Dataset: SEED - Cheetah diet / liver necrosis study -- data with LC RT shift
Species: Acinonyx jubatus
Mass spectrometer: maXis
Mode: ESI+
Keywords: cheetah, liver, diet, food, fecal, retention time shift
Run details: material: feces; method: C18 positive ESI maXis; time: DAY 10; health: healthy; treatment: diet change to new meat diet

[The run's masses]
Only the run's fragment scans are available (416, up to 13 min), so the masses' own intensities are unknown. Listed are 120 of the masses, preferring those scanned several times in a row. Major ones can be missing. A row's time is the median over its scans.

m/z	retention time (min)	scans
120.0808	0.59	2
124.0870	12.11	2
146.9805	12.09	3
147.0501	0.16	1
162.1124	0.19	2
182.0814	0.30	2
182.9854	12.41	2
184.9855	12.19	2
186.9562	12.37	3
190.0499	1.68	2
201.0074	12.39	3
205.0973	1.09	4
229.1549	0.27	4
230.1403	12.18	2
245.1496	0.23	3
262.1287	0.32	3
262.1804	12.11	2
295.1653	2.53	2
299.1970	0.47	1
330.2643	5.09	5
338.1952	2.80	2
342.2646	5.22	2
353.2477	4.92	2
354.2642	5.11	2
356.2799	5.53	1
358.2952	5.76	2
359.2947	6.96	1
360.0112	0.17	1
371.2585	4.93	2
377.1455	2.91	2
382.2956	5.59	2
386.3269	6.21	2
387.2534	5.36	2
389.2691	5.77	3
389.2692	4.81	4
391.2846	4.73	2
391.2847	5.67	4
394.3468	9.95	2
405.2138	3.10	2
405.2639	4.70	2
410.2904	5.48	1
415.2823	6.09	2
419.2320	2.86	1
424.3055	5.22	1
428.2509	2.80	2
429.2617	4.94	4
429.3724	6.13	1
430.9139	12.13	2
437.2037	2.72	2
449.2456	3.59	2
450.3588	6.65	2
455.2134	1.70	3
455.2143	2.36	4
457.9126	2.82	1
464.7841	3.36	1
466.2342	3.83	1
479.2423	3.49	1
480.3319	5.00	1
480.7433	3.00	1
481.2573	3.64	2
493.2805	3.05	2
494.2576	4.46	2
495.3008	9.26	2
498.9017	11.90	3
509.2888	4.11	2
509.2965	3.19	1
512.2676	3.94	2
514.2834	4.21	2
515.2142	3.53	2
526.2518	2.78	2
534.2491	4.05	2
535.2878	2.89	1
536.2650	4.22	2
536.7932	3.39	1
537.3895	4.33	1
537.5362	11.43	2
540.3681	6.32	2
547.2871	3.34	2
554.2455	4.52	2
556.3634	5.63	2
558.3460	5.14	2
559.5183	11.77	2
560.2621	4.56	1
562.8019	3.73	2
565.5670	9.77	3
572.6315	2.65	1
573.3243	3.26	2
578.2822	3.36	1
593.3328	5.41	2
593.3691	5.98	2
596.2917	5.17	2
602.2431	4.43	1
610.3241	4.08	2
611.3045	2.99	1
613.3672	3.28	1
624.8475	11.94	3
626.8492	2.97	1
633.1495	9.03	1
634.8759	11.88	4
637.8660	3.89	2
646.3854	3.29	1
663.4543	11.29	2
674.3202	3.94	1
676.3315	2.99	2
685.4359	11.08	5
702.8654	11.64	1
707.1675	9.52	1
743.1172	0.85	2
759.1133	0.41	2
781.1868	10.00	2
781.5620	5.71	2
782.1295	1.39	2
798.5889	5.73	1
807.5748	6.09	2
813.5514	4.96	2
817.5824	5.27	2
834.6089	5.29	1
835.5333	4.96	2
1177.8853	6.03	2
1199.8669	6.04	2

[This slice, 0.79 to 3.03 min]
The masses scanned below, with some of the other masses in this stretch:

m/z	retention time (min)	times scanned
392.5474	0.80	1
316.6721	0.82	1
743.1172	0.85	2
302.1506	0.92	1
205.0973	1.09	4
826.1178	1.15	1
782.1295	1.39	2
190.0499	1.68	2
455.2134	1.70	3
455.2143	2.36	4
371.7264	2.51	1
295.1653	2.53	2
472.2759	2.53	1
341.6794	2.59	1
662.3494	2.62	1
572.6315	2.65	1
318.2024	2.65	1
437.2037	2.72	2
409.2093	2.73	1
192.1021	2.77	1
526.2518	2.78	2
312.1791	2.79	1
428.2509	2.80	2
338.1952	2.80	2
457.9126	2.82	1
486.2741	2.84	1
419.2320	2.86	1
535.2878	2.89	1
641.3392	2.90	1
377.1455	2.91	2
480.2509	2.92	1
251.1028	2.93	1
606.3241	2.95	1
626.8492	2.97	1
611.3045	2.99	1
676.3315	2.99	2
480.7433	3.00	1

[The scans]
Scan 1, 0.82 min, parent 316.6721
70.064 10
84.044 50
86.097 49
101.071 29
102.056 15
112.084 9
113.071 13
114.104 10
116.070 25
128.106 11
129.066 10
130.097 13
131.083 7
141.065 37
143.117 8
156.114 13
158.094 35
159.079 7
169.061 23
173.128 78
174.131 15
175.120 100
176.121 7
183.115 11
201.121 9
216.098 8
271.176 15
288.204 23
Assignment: Small ions: 113.071 C5H9N2O+, 101.071 C4H9N2O+, 84.044 C4H6NO+. Commonly read as 84.044 (glutamate or glutamine fragment), though other structures fit.

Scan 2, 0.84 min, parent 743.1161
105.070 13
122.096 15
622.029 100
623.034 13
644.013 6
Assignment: Small ions: 122.096 C8H12N+, 105.070 C8H9+.

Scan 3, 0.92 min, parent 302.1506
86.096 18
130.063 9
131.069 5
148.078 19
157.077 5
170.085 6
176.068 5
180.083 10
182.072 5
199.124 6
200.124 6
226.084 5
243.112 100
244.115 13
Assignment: Ranked ion formulas (unconfirmed): C16H20N3O3+, score 0.15.

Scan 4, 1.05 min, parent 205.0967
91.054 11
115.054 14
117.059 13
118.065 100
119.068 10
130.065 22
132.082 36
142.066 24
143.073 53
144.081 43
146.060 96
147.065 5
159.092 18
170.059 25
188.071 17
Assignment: C11H12N2O2, seen as [M+H]+. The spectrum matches Tryptophan, C(=O)(O)C(N)Cc1c[nH]c2ccccc12 (MSI level 2). Regioisomers cannot be ruled out by MS2.

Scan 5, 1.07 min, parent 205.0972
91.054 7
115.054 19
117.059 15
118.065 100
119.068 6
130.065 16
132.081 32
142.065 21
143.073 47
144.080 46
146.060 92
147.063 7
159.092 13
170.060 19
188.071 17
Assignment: Level 2: Tryptophan | C11H12N2O2 | [M+H]+ | NC(Cc1c[nH]c2ccccc12)C(=O)O. Class: Indoles and derivatives.

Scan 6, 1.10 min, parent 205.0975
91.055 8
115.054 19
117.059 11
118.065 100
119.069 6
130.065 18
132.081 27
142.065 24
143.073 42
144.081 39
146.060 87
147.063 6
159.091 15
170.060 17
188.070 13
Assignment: Putatively Tryptophan (C11H12N2O2, [M+H]+): NC(Cc1c[nH]c2ccccc12)C(=O)O. (Organoheterocyclic compounds / Indoles and derivatives)

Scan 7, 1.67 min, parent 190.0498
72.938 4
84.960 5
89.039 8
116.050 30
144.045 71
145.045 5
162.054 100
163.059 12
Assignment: Precursor loses CO to 162.054, CH2O2 to 144.045, C2H2O3 to 116.050. Likely Kynurenic acid, O=C(O)c1cc(=O)c2ccccc2[nH]1 (C10H7NO3, [M+H]+). Likely class: Quinolines and derivatives.
Possible structures for C10H7NO3 [M+H]+ (probability):
- Kynurenic acid, O=C(O)c1cc(=O)c2ccccc2[nH]1, p=0.78
- 8-hydroxy-2-quinolinecarboxylic acid, O=C(O)c1ccc2cccc(O)c2n1, p=0.05
- other, p=0.17

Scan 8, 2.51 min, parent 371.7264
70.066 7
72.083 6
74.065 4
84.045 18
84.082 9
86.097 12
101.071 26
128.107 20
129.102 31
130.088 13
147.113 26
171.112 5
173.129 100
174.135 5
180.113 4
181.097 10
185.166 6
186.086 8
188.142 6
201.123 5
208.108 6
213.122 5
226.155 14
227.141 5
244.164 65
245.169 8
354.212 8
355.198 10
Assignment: Small ions: 147.113 C6H15N2O2+, 129.102 C6H13N2O+, 128.107 C7H14NO+, 101.071 C4H9N2O+.

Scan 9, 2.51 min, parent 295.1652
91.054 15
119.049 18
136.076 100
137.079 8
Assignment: H-Tyr-Leu-OH, CC(C)CC(NC(=O)C(N)Cc1ccc(O)cc1)C(=O)O or a close isomer (C15H22N2O4, [M+H]+). Likely class: Carboxylic acids and derivatives.
Possible structures for C15H22N2O4 [M+H]+ (probability):
- H-Tyr-Leu-OH, CC(C)CC(NC(=O)C(N)Cc1ccc(O)cc1)C(=O)O, p=0.41
- H-Tyr-Ile-OH, CCC(C)C(NC(=O)C(N)Cc1ccc(O)cc1)C(=O)O, p=0.09
- other, p=0.50

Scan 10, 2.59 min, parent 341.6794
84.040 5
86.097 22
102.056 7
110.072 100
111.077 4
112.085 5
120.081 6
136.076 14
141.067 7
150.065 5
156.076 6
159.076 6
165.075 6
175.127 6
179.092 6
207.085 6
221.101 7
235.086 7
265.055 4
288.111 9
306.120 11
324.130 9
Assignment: Small ions: 136.076 C8H10NO+, 120.081 C8H10N+, 110.072 C5H8N3+, 86.097 C5H12N+. Commonly read as 110.072 (histidine immonium), 86.097 (leucine or isoleucine immonium), though other structures fit.

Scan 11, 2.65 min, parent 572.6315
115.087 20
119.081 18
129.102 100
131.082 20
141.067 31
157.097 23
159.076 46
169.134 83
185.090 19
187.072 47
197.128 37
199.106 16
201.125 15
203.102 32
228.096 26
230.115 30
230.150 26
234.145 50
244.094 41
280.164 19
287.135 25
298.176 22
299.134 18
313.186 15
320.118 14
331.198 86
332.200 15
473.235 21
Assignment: Small ions: 169.134 C9H17N2O+, 157.097 C7H13N2O2+, 129.102 C6H13N2O+, 119.081 C4H11N2O2+, 115.087 C5H11N2O+.

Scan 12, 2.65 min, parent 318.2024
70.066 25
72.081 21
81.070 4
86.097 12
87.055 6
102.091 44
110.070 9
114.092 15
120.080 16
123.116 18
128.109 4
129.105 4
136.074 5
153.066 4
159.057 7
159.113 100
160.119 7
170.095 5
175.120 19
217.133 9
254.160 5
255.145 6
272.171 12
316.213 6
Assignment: Likely formula C14H27N3O5 ([M+H]+, ion C14H28N3O5+). Likely class: Carboxylic acids and derivatives.
Possible structures for C14H27N3O5 [M+H]+ (probability):
- Ser-Val-Leu, CC(C)CC(NC(=O)C(NC(=O)C(N)CO)C(C)C)C(=O)O, p=0.23
- Ser-Val-Ile, CCC(C)C(NC(=O)C(NC(=O)C(N)CO)C(C)C)C(=O)O, p=0.18
- Val-Ser-Ile, CCC(C)C(NC(=O)C(CO)NC(=O)C(N)C(C)C)C(=O)O, p=0.03
- other, p=0.56

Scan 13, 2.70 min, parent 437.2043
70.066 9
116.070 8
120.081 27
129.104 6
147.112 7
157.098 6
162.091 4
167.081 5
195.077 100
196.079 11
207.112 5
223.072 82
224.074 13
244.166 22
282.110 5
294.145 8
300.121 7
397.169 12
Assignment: Best ion formula, uncertain: C20H29N4O7+.

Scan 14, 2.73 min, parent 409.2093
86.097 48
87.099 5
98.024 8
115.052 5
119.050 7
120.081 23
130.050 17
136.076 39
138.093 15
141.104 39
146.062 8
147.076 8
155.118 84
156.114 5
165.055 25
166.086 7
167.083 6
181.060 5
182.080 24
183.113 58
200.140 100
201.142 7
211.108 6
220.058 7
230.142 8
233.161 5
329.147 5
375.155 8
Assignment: Tentatively Asn-Leu-Tyr, CC(C)CC(NC(=O)C(N)CC(N)=O)C(=O)NC(Cc1ccc(O)cc1)C(=O)O or a related isomer (C19H28N4O6, [M+H]+). Likely class: Polypeptides.
Possible structures for C19H28N4O6 [M+H]+ (probability):
- Asn-Leu-Tyr, CC(C)CC(NC(=O)C(N)CC(N)=O)C(=O)NC(Cc1ccc(O)cc1)C(=O)O, p=0.42
- Asn-Ile-Tyr, CCC(C)C(NC(=O)C(N)CC(N)=O)C(=O)NC(Cc1ccc(O)cc1)C(=O)O, p=0.10
- other, p=0.48

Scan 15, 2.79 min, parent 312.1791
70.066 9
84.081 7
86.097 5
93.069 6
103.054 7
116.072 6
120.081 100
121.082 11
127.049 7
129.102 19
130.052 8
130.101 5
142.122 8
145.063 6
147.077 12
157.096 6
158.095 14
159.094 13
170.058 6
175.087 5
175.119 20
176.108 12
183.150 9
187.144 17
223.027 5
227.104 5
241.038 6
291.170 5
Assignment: Small ions: 147.077 C5H11N2O3+, 129.102 C6H13N2O+, 120.081 C8H10N+, 103.054 C8H7+, 84.081 C5H10N+. Commonly read as 120.081 (phenylalanine immonium), though other structures fit.

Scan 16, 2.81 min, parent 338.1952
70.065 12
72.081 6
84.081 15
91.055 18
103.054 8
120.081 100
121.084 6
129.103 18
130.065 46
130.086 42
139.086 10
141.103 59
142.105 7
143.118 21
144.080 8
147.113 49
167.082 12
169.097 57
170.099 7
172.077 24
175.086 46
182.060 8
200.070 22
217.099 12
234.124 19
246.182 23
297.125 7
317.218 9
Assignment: Small ions: 147.113 C6H15N2O2+, 141.103 C7H13N2O+, 130.086 C6H12NO2+, 130.065 C9H8N+, 120.081 C8H10N+. Commonly read as 130.065 (indole methylene), 120.081 (phenylalanine immonium), though other structures fit.

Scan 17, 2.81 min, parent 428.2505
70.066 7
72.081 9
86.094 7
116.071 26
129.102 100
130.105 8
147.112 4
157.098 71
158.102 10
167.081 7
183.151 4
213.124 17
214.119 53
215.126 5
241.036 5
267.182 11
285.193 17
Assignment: Tentatively CC(C)C(NC(=O)CN)C(=O)NCC(=O)NC(C(=O)N1CCCC1C(=O)O)C(C)C or a related isomer (C19H33N5O6, [M+H]+).

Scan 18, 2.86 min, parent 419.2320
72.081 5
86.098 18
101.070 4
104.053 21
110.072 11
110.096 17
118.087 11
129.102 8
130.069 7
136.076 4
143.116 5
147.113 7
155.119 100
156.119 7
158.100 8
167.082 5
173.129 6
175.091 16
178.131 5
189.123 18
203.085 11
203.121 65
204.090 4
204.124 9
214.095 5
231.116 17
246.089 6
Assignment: Likely formula C18H34N4O5S ([M+H]+, ion C18H35N4O5S+).
Possible structures for C18H34N4O5S [M+H]+ (probability):
- CSCCC(NC(=O)C(N)C(C)C)C(=O)NC(C)C(=O)NC(C(=O)O)C(C)C (in silico), p=0.19
- other, p=0.81

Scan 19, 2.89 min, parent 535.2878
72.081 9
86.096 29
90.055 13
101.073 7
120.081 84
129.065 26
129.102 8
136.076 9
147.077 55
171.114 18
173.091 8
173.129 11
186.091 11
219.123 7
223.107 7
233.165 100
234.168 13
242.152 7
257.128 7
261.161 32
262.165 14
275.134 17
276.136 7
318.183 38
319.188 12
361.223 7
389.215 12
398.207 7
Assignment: Likely formula C25H38N6O7 ([M+H]+, ion C25H39N6O7+). Likely class: Polypeptides.

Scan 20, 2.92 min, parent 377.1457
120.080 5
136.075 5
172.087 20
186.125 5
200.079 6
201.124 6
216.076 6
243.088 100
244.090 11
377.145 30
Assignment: Best structure, with high confidence: Riboflavin, Cc1cc2nc3c(=O)[nH]c(=O)nc-3n(CC(O)C(O)C(O)CO)c2cc1C (C17H20N4O6, [M+H]+). Likely class: Pteridines and derivatives.
Possible structures for C17H20N4O6 [M+H]+ (probability):
- Riboflavin, Cc1cc2nc3c(=O)[nH]c(=O)nc-3n(CC(O)C(O)C(O)CO)c2cc1C, p=0.93
- other, p=0.07

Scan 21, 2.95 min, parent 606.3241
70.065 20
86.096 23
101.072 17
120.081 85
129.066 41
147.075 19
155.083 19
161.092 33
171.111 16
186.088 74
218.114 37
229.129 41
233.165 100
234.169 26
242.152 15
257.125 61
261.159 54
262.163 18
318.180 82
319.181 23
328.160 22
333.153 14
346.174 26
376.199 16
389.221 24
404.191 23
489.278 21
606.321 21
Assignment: Likely formula C28H43N7O8 ([M+H]+, ion C28H44N7O8+). Likely class: Polypeptides.

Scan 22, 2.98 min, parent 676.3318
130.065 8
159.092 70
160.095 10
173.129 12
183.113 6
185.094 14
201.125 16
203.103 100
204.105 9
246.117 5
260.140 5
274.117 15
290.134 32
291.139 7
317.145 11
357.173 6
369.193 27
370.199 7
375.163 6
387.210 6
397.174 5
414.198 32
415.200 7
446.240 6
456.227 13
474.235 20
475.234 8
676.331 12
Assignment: Likely formula C31H45N7O10 ([M+H]+, ion C31H46N7O10+). Likely class: Polypeptides.
Possible structures for C31H45N7O10 [M+H]+ (probability):
- CC(C)C(N)C(=O)NC(C(=O)NC(Cc1c[nH]c2ccccc12)C(=O)NC(CO)C(=O)N1CCCC1C(=O)NC(CO)C(=O)O)C(C)O (in silico), p=0.19
- other, p=0.81

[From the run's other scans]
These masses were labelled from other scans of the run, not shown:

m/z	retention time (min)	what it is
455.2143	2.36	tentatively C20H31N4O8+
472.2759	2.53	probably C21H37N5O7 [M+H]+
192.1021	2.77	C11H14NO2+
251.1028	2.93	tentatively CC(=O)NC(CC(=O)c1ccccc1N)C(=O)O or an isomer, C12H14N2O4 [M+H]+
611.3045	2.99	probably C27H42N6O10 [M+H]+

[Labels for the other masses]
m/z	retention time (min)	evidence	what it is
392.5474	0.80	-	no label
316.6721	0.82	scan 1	no label
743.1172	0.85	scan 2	no label
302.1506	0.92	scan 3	no label
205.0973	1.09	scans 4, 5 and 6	putatively Tryptophan, C11H12N2O2 [M+H]+
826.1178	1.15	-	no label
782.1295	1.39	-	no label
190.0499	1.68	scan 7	likely Kynurenic acid, C10H7NO3 [M+H]+
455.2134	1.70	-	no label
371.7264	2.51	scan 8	no label
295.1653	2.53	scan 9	H-Tyr-Leu-OH or an isomer, C15H22N2O4 [M+H]+
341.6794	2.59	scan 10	no label
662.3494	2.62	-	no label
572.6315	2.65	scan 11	no label
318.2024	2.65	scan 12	probably C14H27N3O5 [M+H]+
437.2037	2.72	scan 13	tentatively C20H29N4O7+
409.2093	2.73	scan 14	tentatively Asn-Leu-Tyr or an isomer, C19H28N4O6 [M+H]+
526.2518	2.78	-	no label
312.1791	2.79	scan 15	no label
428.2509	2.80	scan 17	tentatively CC(C)C(NC(=O)CN)C(=O)NCC(=O)NC(C(=O)N1CCCC1C(=O)O)C(C)C or an isomer, C19H33N5O6 [M+H]+
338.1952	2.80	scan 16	no label
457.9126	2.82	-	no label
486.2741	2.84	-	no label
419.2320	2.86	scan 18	probably C18H34N4O5S [M+H]+
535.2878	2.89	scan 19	probably C25H38N6O7 [M+H]+
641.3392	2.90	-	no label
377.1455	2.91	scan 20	Riboflavin, C17H20N4O6 [M+H]+
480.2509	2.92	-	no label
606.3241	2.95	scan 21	probably C28H43N7O8 [M+H]+
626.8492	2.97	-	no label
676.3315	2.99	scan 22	probably C31H45N7O10 [M+H]+
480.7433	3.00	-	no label